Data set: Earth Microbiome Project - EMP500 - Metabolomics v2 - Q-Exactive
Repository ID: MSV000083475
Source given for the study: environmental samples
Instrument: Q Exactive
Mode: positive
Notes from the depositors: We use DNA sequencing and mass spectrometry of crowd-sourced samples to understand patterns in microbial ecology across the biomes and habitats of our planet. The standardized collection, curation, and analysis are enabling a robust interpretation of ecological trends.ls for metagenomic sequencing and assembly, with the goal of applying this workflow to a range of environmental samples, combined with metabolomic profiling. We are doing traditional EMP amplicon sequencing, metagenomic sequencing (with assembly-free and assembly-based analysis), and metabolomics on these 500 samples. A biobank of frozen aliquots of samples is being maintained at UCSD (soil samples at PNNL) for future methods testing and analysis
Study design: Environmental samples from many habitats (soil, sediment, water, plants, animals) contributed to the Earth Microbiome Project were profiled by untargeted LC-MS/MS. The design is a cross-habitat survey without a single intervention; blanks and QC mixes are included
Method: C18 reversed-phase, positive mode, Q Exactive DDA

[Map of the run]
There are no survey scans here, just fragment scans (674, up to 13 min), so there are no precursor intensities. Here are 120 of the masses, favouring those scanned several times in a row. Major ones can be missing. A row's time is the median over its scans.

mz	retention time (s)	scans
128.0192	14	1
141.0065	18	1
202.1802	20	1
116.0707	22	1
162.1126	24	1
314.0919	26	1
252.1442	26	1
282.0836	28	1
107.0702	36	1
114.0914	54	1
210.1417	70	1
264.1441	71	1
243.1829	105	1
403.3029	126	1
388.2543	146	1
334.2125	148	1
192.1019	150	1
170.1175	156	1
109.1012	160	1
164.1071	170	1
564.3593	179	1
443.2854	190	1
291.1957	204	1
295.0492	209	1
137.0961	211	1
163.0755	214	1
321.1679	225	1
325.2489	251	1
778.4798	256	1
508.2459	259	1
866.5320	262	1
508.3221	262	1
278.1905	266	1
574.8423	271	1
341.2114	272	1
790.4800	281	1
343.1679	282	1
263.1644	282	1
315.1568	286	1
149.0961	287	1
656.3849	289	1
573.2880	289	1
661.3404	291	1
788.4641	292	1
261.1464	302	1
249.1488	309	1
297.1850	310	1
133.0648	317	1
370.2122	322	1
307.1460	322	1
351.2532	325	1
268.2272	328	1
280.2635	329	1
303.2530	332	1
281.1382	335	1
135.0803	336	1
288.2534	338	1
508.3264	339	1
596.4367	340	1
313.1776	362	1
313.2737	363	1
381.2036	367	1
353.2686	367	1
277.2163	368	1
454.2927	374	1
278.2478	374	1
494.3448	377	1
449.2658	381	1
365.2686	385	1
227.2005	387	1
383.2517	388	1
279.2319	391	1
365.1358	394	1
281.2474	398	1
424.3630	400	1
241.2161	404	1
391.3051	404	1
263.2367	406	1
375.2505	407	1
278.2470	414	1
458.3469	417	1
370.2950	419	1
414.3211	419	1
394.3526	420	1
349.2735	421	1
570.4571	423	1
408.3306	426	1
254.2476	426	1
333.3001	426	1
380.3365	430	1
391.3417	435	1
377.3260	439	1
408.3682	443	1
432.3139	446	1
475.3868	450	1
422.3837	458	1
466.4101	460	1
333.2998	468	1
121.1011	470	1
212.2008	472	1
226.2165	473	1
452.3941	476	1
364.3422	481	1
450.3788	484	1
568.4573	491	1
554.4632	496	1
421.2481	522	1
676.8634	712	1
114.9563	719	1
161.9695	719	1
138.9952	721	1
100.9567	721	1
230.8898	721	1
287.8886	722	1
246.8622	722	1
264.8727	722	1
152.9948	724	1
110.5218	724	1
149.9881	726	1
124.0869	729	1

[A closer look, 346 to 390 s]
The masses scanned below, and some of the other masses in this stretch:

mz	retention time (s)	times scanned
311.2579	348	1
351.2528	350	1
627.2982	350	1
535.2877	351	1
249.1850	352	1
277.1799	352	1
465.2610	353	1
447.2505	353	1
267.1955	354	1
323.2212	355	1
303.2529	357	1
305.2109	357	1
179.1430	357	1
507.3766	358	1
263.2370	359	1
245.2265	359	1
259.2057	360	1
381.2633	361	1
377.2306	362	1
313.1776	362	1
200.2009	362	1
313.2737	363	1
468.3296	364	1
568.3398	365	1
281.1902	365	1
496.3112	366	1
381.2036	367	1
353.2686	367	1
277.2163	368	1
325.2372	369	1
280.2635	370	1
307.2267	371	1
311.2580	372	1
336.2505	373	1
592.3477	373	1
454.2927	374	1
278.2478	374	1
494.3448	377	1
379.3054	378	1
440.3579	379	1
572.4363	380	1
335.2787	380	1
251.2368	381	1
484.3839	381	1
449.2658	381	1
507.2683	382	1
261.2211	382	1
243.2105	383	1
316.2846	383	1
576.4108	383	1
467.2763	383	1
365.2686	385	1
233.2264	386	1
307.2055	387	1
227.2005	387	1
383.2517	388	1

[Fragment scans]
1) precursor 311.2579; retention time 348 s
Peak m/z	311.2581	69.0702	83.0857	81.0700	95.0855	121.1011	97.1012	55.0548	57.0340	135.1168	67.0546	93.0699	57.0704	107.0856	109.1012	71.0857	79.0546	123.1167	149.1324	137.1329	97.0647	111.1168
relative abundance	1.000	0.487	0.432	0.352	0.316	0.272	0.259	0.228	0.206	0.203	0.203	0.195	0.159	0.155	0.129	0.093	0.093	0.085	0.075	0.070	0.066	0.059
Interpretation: C19H35O3+; most likely C19H36O4 as [M+H-H2O]+. No structure assigned. (p = 0.89). Likely class: Glycerolipids.
Peak formulas, by exact mass: 55.0548 = C4H7+; 57.0340 = C3H5O+; 57.0704 = C4H9+; 67.0546 = C5H7+; 69.0702 = C5H9+; 71.0857 = C5H11+; 79.0546 = C6H7+; 81.0700 = C6H9+; 83.0857 = C6H11+; 93.0699 = C7H9+; 95.0855 = C7H11+; 97.0647 = C6H9O+; 97.1012 = C7H13+; 107.0856 = C8H11+; 109.1012 = C8H13+; 111.1168 = C8H15+; 121.1011 = C9H13+ (loss of C10H22O3); 123.1167 = C9H15+ (loss of C10H20O3); 135.1168 = C10H15+ (loss of C9H20O3); 137.1329 = C10H17+ (loss of C9H18O3); 149.1324 = C11H17+ (loss of C8H18O3); 311.2581 = C19H35O3+ (precursor)

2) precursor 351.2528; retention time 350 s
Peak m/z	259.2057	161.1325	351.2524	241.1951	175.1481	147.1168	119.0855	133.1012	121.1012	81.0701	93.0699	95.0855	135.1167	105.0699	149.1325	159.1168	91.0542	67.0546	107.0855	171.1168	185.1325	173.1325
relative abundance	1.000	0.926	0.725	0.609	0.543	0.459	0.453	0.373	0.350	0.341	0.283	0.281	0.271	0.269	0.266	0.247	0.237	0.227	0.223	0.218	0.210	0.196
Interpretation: Likely the lipid MG 18:4 (C21H34O4, [M+H]+). (p = 0.72).
Peak formulas, by exact mass: 67.0546 = C5H7+; 81.0701 = C6H9+; 91.0542 = C7H7+; 93.0699 = C7H9+; 95.0855 = C7H11+; 105.0699 = C8H9+; 107.0855 = C8H11+; 119.0855 = C9H11+; 121.1012 = C9H13+; 133.1012 = C10H13+; 135.1167 = C10H15+; 147.1168 = C11H15+; 149.1325 = C11H17+; 159.1168 = C12H15+ (loss of C9H20O4); 161.1325 = C12H17+ (loss of C9H18O4); 171.1168 = C13H15+; 173.1325 = C13H17+ (loss of C8H18O4); 175.1481 = C13H19+ (loss of C8H16O4); 185.1325 = C14H17+; 241.1951 = C18H25+; 259.2057 = C18H27O+ (loss of C3H8O3); 351.2524 = C21H35O4+ (precursor)

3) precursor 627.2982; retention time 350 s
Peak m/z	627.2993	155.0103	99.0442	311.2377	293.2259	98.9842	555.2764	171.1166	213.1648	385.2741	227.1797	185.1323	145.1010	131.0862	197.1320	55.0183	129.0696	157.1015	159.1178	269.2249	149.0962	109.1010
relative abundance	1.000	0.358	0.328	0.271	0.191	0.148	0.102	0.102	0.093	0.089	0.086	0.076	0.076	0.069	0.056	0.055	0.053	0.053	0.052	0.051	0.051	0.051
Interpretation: Ion formula probably C29H48NaO13+. Another ion of the same compound would help confirm this. (p = 0.63).
Peak formulas, by exact mass: 55.0183 = C3H3O+; 99.0442 = C5H7O2+; 109.1010 = C8H13+; 129.0696 = C10H9+; 131.0862 = C10H11+; 145.1010 = C11H13+; 149.0962 = C10H13O+; 157.1015 = C12H13+; 159.1178 = C12H15+; 171.1166 = C13H15+; 185.1323 = C14H17+; 197.1320 = C15H17+; 227.1797 = C17H23+; 293.2259 = C22H29+; 311.2377 = C22H31O+; 385.2741 = C25H37O3+; 555.2764 = C26H44NaO11+ (loss of C3H4O2); 627.2993 = C29H48NaO13+ (precursor)

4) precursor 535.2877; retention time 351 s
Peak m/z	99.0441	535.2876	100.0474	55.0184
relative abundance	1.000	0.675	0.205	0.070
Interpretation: C27H44NaO9+; most likely C27H44O9 as [M+Na]+. No structure assigned. Another ion of the same compound would help confirm this. (p = 0.85).
Peak formulas, by exact mass: 55.0184 = C3H3O+; 99.0441 = C5H7O2+; 535.2876 = C27H44NaO9+ (precursor)

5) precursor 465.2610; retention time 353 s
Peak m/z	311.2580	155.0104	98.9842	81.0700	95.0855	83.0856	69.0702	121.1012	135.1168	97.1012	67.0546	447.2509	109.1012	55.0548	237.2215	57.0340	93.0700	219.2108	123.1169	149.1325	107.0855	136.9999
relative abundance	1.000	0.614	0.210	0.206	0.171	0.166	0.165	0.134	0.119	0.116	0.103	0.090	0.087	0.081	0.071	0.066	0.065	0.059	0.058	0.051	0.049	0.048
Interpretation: Ion formula probably C22H42O8P+. (p = 0.81). Likely class: Glycerophospholipids.
Peak formulas, by exact mass: 55.0548 = C4H7+; 57.0340 = C3H5O+; 67.0546 = C5H7+; 69.0702 = C5H9+; 81.0700 = C6H9+; 83.0856 = C6H11+; 93.0700 = C7H9+; 95.0855 = C7H11+; 97.1012 = C7H13+; 98.9842 = H4O4P+; 107.0855 = C8H11+; 109.1012 = C8H13+; 121.1012 = C9H13+; 123.1169 = C9H15+; 135.1168 = C10H15+; 136.9999 = C3H6O4P+; 149.1325 = C11H17+; 155.0104 = C3H8O5P+; 219.2108 = C16H27+; 237.2215 = C16H29O+; 311.2580 = C19H35O3+ (loss of C3H7O5P); 447.2509 = C22H40O7P+ (loss of H2O)

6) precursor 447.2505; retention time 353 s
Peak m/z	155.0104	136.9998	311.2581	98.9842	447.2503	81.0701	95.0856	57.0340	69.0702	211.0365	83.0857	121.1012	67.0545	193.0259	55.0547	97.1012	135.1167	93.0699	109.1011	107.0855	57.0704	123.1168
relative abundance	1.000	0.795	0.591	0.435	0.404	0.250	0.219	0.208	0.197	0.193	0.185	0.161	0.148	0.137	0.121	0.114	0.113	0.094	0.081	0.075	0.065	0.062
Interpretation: Ion formula probably C22H40O7P+. Another ion of the same compound would help confirm this. (p = 0.79).
Peak formulas, by exact mass: 55.0547 = C4H7+; 57.0340 = C3H5O+; 57.0704 = C4H9+; 67.0545 = C5H7+; 69.0702 = C5H9+; 81.0701 = C6H9+; 83.0857 = C6H11+; 93.0699 = C7H9+; 95.0856 = C7H11+; 97.1012 = C7H13+; 98.9842 = H4O4P+; 107.0855 = C8H11+; 109.1011 = C8H13+; 121.1012 = C9H13+; 123.1168 = C9H15+; 135.1167 = C10H15+; 136.9998 = C3H6O4P+; 155.0104 = C3H8O5P+; 193.0259 = C6H10O5P+; 211.0365 = C6H12O6P+; 311.2581 = C19H35O3+ (loss of C3H5O4P); 447.2503 = C22H40O7P+ (precursor)

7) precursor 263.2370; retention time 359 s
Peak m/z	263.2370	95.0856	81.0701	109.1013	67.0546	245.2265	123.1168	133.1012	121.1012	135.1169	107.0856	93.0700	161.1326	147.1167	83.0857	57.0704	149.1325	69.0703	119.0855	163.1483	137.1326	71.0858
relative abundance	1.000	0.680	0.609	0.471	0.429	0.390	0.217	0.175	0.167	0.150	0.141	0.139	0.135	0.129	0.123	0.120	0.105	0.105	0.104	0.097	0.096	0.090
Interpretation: Composition C18H31O+; not identified further. (p = 1.00). Likely class: Fatty Acyls.
Peak formulas, by exact mass: 57.0704 = C4H9+; 67.0546 = C5H7+ (loss of C13H24O); 69.0703 = C5H9+ (loss of C13H22O); 71.0858 = C5H11+ (loss of C13H20O); 81.0701 = C6H9+ (loss of C12H22O); 83.0857 = C6H11+ (loss of C12H20O); 93.0700 = C7H9+ (loss of C11H22O); 95.0856 = C7H11+ (loss of C11H20O); 107.0856 = C8H11+ (loss of C10H20O); 109.1013 = C8H13+ (loss of C10H18O); 119.0855 = C9H11+ (loss of C9H20O); 121.1012 = C9H13+ (loss of C9H18O); 123.1168 = C9H15+ (loss of C9H16O); 133.1012 = C10H13+ (loss of C8H18O); 135.1169 = C10H15+ (loss of C8H16O); 137.1326 = C10H17+ (loss of C8H14O); 147.1167 = C11H15+ (loss of C7H16O); 149.1325 = C11H17+ (loss of C7H14O); 161.1326 = C12H17+ (loss of C6H14O); 163.1483 = C12H19+ (loss of C6H12O); 245.2265 = C18H29+ (loss of H2O); 263.2370 = C18H31O+ (precursor)

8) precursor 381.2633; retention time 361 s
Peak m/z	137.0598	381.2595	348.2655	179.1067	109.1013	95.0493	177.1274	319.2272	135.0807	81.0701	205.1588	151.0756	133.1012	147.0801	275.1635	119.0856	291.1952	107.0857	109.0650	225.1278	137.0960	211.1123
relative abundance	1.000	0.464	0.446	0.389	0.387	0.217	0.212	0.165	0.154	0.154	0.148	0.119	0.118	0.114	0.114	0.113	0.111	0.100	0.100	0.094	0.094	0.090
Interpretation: Ion formula probably C22H37O5+. Another ion of the same compound would help confirm this. (p = 0.85).
Peak formulas, by exact mass: 81.0701 = C6H9+; 95.0493 = C6H7O+; 107.0857 = C8H11+; 109.0650 = C7H9O+; 109.1013 = C8H13+; 119.0856 = C9H11+; 133.1012 = C10H13+; 135.0807 = C9H11O+; 137.0598 = C8H9O2+; 137.0960 = C9H13O+; 147.0801 = C10H11O+; 151.0756 = C9H11O2+; 177.1274 = C12H17O+; 179.1067 = C11H15O2+; 205.1588 = C14H21O+ (loss of C8H16O4); 291.1952 = C18H27O3+ (loss of C4H10O2); 319.2272 = C20H31O3+ (loss of C2H6O2); 381.2595 = C22H37O5+ (precursor)

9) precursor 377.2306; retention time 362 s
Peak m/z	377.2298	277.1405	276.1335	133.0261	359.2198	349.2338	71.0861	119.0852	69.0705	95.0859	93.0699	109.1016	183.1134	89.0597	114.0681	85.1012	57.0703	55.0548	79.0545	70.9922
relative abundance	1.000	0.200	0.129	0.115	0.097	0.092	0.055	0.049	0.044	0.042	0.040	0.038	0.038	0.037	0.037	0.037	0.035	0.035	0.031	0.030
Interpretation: Ion formula probably C20H34NaO5+. A better scan would help confirm this. (p = 0.82).
Peak formulas, by exact mass: 55.0548 = C4H7+; 57.0703 = C4H9+; 69.0705 = C5H9+; 71.0861 = C5H11+; 79.0545 = C6H7+; 85.1012 = C6H13+; 93.0699 = C7H9+; 95.0859 = C7H11+; 109.1016 = C8H13+; 119.0852 = C9H11+; 133.0261 = C6H6NaO2+; 276.1335 = C14H21NaO4+•; 277.1405 = C14H22NaO4+ (loss of C6H12O); 359.2198 = C20H32NaO4+ (loss of H2O); 377.2298 = C20H34NaO5+ (precursor)

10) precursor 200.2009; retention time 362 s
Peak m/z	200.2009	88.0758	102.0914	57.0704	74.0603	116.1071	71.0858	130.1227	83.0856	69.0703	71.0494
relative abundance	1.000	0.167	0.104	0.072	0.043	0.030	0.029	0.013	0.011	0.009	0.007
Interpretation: [M+H]+ of C12H25NO; probably Dodecanamide, CCCCCCCCCCCC(N)=O or a near isomer. (p = 0.76). Likely class: Fatty Acyls.
Peak formulas, by exact mass: 57.0704 = C4H9+ (loss of C8H17NO); 69.0703 = C5H9+ (loss of C7H17NO); 71.0494 = C4H7O+ (loss of C8H19N); 71.0858 = C5H11+ (loss of C7H15NO); 74.0603 = C3H8NO+ (loss of C9H18); 83.0856 = C6H11+ (loss of C6H15NO); 88.0758 = C4H10NO+ (loss of C8H16); 102.0914 = C5H12NO+ (loss of C7H14); 116.1071 = C6H14NO+ (loss of C6H12); 130.1227 = C7H16NO+ (loss of C5H10); 200.2009 = C12H26NO+ (precursor)

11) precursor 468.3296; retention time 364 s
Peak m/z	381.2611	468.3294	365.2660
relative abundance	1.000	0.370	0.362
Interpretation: Ion formula probably C24H47NNaO6+. A better scan would help confirm this. (p = 0.81).
Peak formulas, by exact mass: 365.2660 = C20H38NaO4+ (loss of C4H9NO2); 381.2611 = C20H38NaO5+ (loss of C4H9NO); 468.3294 = C24H47NNaO6+ (precursor)

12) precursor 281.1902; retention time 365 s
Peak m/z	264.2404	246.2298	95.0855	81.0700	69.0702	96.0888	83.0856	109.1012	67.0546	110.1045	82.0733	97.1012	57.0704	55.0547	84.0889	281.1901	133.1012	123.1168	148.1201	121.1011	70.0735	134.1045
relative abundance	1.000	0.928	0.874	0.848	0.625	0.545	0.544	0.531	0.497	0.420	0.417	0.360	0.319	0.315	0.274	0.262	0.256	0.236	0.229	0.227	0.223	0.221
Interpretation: Composition C20H25O+; not identified further. A better scan would help confirm this. (p = 0.98).
Peak formulas, by exact mass: 55.0547 = C4H7+; 57.0704 = C4H9+; 67.0546 = C5H7+; 69.0702 = C5H9+; 81.0700 = C6H9+; 83.0856 = C6H11+ (loss of C14H14O); 95.0855 = C7H11+ (loss of C13H14O); 97.1012 = C7H13+ (loss of C13H12O); 109.1012 = C8H13+ (loss of C12H12O); 121.1011 = C9H13+ (loss of C11H12O); 123.1168 = C9H15+ (loss of C11H10O); 133.1012 = C10H13+ (loss of C10H12O); 281.1901 = C20H25O+ (precursor)
Ranked candidates for C20H26O2 [M+H-H2O]+: CC(C=CC1=CCC2CC1C2(C)C)=CC=CC(C)=CC(=O)O (0.17); CC(C#CC1=C(C)CCCC1(C)C)=CC=CC(C)=CC(=O)O (0.08); C=Cc1c(C)ccc2c1C(O)CC1C(C)(C)C(=O)CCC21C (0.08); CC(C#CC1=C(C)CC(O)CC1(C)C)=CC=CC(C)=CC=O (in silico) (0.06); 4-oxoretinal, CC(C=CC=C(C)C=CC1=C(C)C(=O)CCC1(C)C)=CC=O (0.05); other (0.56)

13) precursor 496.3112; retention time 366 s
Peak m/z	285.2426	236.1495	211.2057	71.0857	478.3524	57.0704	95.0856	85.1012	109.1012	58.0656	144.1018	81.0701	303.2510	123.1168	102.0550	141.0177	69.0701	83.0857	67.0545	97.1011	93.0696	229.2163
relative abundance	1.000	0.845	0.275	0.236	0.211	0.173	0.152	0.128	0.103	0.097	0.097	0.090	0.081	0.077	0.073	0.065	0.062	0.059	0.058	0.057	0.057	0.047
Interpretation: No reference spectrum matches. Tentative formulas, best first: C23H46NO10+, score 0.69. Under C23H46NO10+: assigned product ions: 285.2426 C17H33O3+, 236.1495 C10H22NO5+, 229.2163 C14H29O2+, 211.2057 C14H27O+, 141.0177 C6H5O4+, 123.1168 C9H15+, 109.1012 C8H13+, 97.1011 C7H13+, 95.0856 C7H11+, 93.0696 C7H9+, 85.1012 C6H13+, 83.0857 C6H11+, 81.0701 C6H9+, 71.0857 C5H11+, 69.0701 C5H9+, 67.0545 C5H7+, 57.0704 C4H9+.

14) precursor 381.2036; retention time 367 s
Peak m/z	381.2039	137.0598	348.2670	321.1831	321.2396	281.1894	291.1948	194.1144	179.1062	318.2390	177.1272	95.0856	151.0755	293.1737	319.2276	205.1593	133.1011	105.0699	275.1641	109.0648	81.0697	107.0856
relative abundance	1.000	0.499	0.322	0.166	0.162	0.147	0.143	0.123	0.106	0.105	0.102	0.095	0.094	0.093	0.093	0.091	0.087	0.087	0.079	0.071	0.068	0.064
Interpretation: Ion formula probably C22H30NaO4+. A better scan would help confirm this. (p = 0.80).
Peak formulas, by exact mass: 81.0697 = C6H9+; 95.0856 = C7H11+; 105.0699 = C8H9+; 107.0856 = C8H11+; 109.0648 = C7H9O+; 133.1011 = C10H13+; 137.0598 = C8H9O2+; 151.0755 = C9H11O2+; 177.1272 = C12H17O+; 179.1062 = C11H15O2+; 205.1593 = C14H21O+ (loss of C8H9NaO3); 275.1641 = C17H23O3+ (loss of C5H7NaO); 281.1894 = C20H25O+ (loss of C2H5NaO3); 291.1948 = C18H27O3+ (loss of C4H3NaO); 321.1831 = C20H26NaO2+ (loss of C2H4O2); 381.2039 = C22H30NaO4+ (precursor)
Ranked candidates for C22H30O4 [M+Na]+: CC(=O)OC1(C(C)=O)CCC2C3CCC4=CC(=O)CCC4C3CCC21C (0.20); C=C1C(=O)OC2C=C(C)CCC=C(C)C(OC(C)=O)CC=C(C)CCC12 (0.08); other (0.72)

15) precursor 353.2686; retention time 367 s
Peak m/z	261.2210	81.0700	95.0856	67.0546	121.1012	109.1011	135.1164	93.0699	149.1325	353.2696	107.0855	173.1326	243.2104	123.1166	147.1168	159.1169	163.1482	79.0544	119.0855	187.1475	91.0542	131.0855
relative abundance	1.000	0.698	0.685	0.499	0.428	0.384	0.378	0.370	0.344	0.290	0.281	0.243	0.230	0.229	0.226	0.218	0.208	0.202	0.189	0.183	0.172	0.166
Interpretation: A weak lead: MG 18:3, C21H36O4, [M+H]+. (p = 0.57).
Peak formulas, by exact mass: 67.0546 = C5H7+; 79.0544 = C6H7+; 81.0700 = C6H9+; 91.0542 = C7H7+; 93.0699 = C7H9+; 95.0856 = C7H11+; 107.0855 = C8H11+; 109.1011 = C8H13+; 119.0855 = C9H11+; 121.1012 = C9H13+; 123.1166 = C9H15+; 131.0855 = C10H11+; 135.1164 = C10H15+; 147.1168 = C11H15+; 149.1325 = C11H17+; 159.1169 = C12H15+; 163.1482 = C12H19+ (loss of C9H18O4); 173.1326 = C13H17+; 187.1475 = C14H19+; 243.2104 = C18H27+; 261.2210 = C18H29O+ (loss of C3H8O3); 353.2696 = C21H37O4+ (precursor)

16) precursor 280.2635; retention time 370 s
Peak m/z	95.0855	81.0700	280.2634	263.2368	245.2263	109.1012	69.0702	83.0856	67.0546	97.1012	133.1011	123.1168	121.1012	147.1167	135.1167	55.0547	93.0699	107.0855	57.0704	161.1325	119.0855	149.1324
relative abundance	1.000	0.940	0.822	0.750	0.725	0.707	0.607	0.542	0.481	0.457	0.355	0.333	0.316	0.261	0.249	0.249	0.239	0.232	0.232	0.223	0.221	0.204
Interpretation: A weak lead: FA 18:2 amide, C18H33NO, [M+H]+. (p = 0.66).
Peak formulas, by exact mass: 55.0547 = C4H7+; 57.0704 = C4H9+; 67.0546 = C5H7+; 69.0702 = C5H9+; 81.0700 = C6H9+ (loss of C12H25NO); 83.0856 = C6H11+ (loss of C12H23NO); 93.0699 = C7H9+ (loss of C11H25NO); 95.0855 = C7H11+ (loss of C11H23NO); 97.1012 = C7H13+ (loss of C11H21NO); 107.0855 = C8H11+ (loss of C10H23NO); 109.1012 = C8H13+ (loss of C10H21NO); 119.0855 = C9H11+; 121.1012 = C9H13+ (loss of C9H21NO); 123.1168 = C9H15+ (loss of C9H19NO); 133.1011 = C10H13+; 135.1167 = C10H15+ (loss of C8H19NO); 147.1167 = C11H15+; 149.1324 = C11H17+ (loss of C7H17NO); 245.2263 = C18H29+ (loss of H2O + NH3); 263.2368 = C18H31O+ (loss of NH3); 280.2634 = C18H34NO+ (precursor)

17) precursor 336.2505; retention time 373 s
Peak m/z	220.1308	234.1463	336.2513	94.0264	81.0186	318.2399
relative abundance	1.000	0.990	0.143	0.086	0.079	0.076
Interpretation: C18H35NNaO3+; most likely C18H35NO3 as [M+Na]+. No structure assigned. A better scan would help confirm this. (p = 0.73).
Peak formulas, by exact mass: 94.0264 = C3H5NNaO+; 220.1308 = C11H19NNaO2+ (loss of C7H16O); 234.1463 = C12H21NNaO2+ (loss of C6H14O); 318.2399 = C18H33NNaO2+ (loss of H2O); 336.2513 = C18H35NNaO3+ (precursor)

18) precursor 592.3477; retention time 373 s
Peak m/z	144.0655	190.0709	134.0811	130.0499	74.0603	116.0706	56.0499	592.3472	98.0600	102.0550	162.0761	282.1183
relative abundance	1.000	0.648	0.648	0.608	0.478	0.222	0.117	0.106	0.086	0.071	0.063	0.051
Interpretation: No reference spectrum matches. Tentative formulas, best first: C32H50NO9+, score 0.81. Under C32H50NO9+: assigned product ions: 282.1183 C10H20NO8+, 190.0709 C7H12NO5+, 162.0761 C6H12NO4+.

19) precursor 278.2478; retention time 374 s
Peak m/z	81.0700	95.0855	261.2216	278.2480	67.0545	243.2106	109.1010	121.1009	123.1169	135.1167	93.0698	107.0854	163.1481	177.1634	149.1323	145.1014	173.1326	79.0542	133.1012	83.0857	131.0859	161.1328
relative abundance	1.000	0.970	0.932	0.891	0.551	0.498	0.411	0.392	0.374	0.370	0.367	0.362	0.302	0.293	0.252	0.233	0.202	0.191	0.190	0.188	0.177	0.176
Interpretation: Likely the lipid FA 18:3 amide (C18H31NO, [M+H]+). (p = 0.73).
Peak formulas, by exact mass: 67.0545 = C5H7+; 79.0542 = C6H7+ (loss of C12H25NO); 81.0700 = C6H9+ (loss of C12H23NO); 83.0857 = C6H11+ (loss of C12H21NO); 93.0698 = C7H9+ (loss of C11H23NO); 95.0855 = C7H11+ (loss of C11H21NO); 107.0854 = C8H11+ (loss of C10H21NO); 109.1010 = C8H13+ (loss of C10H19NO); 121.1009 = C9H13+ (loss of C9H19NO); 123.1169 = C9H15+ (loss of C9H17NO); 131.0859 = C10H11+; 133.1012 = C10H13+ (loss of C8H19NO); 135.1167 = C10H15+ (loss of C8H17NO); 145.1014 = C11H13+; 149.1323 = C11H17+ (loss of C7H15NO); 161.1328 = C12H17+ (loss of C6H15NO); 163.1481 = C12H19+ (loss of C6H13NO); 177.1634 = C13H21+ (loss of C5H11NO); 243.2106 = C18H27+ (loss of H2O + NH3); 261.2216 = C18H29O+ (loss of NH3); 278.2480 = C18H32NO+ (precursor)

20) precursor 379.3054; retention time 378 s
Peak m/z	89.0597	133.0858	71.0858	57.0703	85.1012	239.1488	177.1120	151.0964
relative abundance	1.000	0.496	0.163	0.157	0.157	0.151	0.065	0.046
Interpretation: Tentatively 2-[2-[2-[2-(2-decoxyethoxy)ethoxy]ethoxy]ethoxy]ethanol, CCCCCCCCCCOCCOCCOCCOCCOCCO or a related isomer (C20H42O6, [M+H]+). (p = 0.63). Likely class: Organooxygen compounds.
Peak formulas, by exact mass: 57.0703 = C4H9+; 71.0858 = C5H11+; 85.1012 = C6H13+; 89.0597 = C4H9O2+; 133.0858 = C6H13O3+; 151.0964 = C6H15O4+; 177.1120 = C8H17O4+; 239.1488 = C10H23O6+ (loss of C10H20)

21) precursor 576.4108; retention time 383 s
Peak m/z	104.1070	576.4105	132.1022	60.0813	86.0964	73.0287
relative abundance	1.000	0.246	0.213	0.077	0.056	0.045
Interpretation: Composition C30H58NO9+; not identified further. A better scan would help confirm this. (p = 0.91).
Peak formulas, by exact mass: 73.0287 = C3H5O2+; 576.4105 = C30H58NO9+ (precursor)

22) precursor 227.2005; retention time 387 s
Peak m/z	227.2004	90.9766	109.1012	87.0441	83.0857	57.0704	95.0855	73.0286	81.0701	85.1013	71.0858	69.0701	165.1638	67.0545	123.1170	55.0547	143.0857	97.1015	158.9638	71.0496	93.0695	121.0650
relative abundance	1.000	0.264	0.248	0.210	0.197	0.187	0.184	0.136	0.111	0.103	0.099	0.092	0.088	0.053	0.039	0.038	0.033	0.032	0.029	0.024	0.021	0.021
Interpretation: Composition C14H27O2+; not identified further. (p = 0.97).
Peak formulas, by exact mass: 55.0547 = C4H7+ (loss of C10H20O2); 57.0704 = C4H9+ (loss of C10H18O2); 67.0545 = C5H7+ (loss of C9H20O2); 69.0701 = C5H9+ (loss of C9H18O2); 71.0496 = C4H7O+ (loss of C10H20O); 71.0858 = C5H11+ (loss of C9H16O2); 73.0286 = C3H5O2+ (loss of C11H22); 81.0701 = C6H9+ (loss of C8H18O2); 83.0857 = C6H11+ (loss of C8H16O2); 85.1013 = C6H13+ (loss of C8H14O2); 87.0441 = C4H7O2+ (loss of C10H20); 93.0695 = C7H9+; 95.0855 = C7H11+ (loss of C7H16O2); 97.1015 = C7H13+ (loss of C7H14O2); 109.1012 = C8H13+ (loss of C6H14O2); 123.1170 = C9H15+ (loss of C5H12O2); 165.1638 = C12H21+ (loss of C2H6O2); 227.2004 = C14H27O2+ (precursor)

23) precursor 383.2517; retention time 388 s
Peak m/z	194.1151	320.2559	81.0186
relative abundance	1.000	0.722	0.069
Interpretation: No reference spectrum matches. Tentative formulas, best first: C18H36N2NaO5+, score 0.10.

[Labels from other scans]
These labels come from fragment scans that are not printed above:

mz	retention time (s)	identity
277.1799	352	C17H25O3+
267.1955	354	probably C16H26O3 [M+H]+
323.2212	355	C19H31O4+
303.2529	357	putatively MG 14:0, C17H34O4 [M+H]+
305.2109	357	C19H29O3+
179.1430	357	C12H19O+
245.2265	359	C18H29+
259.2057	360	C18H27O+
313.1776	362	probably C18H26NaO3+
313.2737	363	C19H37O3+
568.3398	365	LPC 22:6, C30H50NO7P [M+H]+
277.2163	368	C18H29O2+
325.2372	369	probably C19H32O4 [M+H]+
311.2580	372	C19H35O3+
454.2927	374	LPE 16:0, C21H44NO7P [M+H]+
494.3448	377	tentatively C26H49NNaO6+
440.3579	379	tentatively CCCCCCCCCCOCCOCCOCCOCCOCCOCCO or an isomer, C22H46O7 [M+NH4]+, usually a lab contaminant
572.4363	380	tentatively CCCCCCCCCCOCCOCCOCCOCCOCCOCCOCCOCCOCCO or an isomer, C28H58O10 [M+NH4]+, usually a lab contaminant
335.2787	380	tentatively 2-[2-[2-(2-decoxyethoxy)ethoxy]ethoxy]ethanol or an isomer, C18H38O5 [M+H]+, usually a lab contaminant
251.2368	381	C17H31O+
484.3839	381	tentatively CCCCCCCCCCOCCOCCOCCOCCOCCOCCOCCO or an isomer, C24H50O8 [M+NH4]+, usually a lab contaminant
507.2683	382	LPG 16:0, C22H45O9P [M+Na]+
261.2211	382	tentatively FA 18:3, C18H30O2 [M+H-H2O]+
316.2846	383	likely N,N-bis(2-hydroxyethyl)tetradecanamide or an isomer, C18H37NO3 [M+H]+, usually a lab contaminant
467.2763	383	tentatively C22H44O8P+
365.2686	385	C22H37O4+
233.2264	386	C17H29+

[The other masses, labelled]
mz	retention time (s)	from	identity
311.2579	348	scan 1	probably C19H36O4 [M+H-H2O]+
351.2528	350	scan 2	likely MG 18:4, C21H34O4 [M+H]+
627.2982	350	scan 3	tentatively C29H48NaO13+
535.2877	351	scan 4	probably C27H44O9 [M+Na]+
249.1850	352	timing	probably [M+H-H2O]+ of the molecule that gives 267.1955 (C16H26O3)
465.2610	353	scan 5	tentatively C22H42O8P+
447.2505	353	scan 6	tentatively C22H40O7P+
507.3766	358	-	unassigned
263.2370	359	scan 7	C18H31O+
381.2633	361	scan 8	tentatively C22H37O5+
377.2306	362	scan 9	tentatively C20H34NaO5+
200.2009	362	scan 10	likely Dodecanamide or an isomer, C12H25NO [M+H]+, usually a lab contaminant
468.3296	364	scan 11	tentatively C24H47NNaO6+
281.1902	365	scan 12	probably C20H25O+
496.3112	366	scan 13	unassigned
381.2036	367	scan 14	tentatively C22H30NaO4+
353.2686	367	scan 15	tentatively MG 18:3, C21H36O4 [M+H]+
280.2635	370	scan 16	tentatively FA 18:2 amide, C18H33NO [M+H]+
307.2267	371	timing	probably [M+H-H2O]+ of the molecule that gives 325.2372 (C19H32O4)
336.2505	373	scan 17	probably C18H35NO3 [M+Na]+
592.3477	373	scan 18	unassigned
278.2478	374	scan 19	likely FA 18:3 amide, C18H31NO [M+H]+
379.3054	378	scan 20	tentatively 2-[2-[2-[2-(2-decoxyethoxy)ethoxy]ethoxy]ethoxy]ethanol or an isomer, C20H42O6 [M+H]+, usually a lab contaminant
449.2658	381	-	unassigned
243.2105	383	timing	probably [M+H-2H2O]+ of the molecule that gives 261.2211 (tentatively FA 18:3)
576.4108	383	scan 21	probably C30H58NO9+
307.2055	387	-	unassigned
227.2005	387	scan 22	C14H27O2+
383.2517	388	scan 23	unassigned

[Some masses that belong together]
- At 354 s, 2 masses probably come from one molecule, C16H26O3: 267.1955 [M+H]+ and 249.1850 [M+H-H2O]+.
- At 369 s, 2 masses probably come from one molecule, C19H32O4: 325.2372 [M+H]+ and 307.2267 [M+H-H2O]+.
- At 382 s, 2 masses probably come from one molecule, tentatively FA 18:3 (C18H30O2): 261.2211 [M+H-H2O]+ and 243.2105 [M+H-2H2O]+.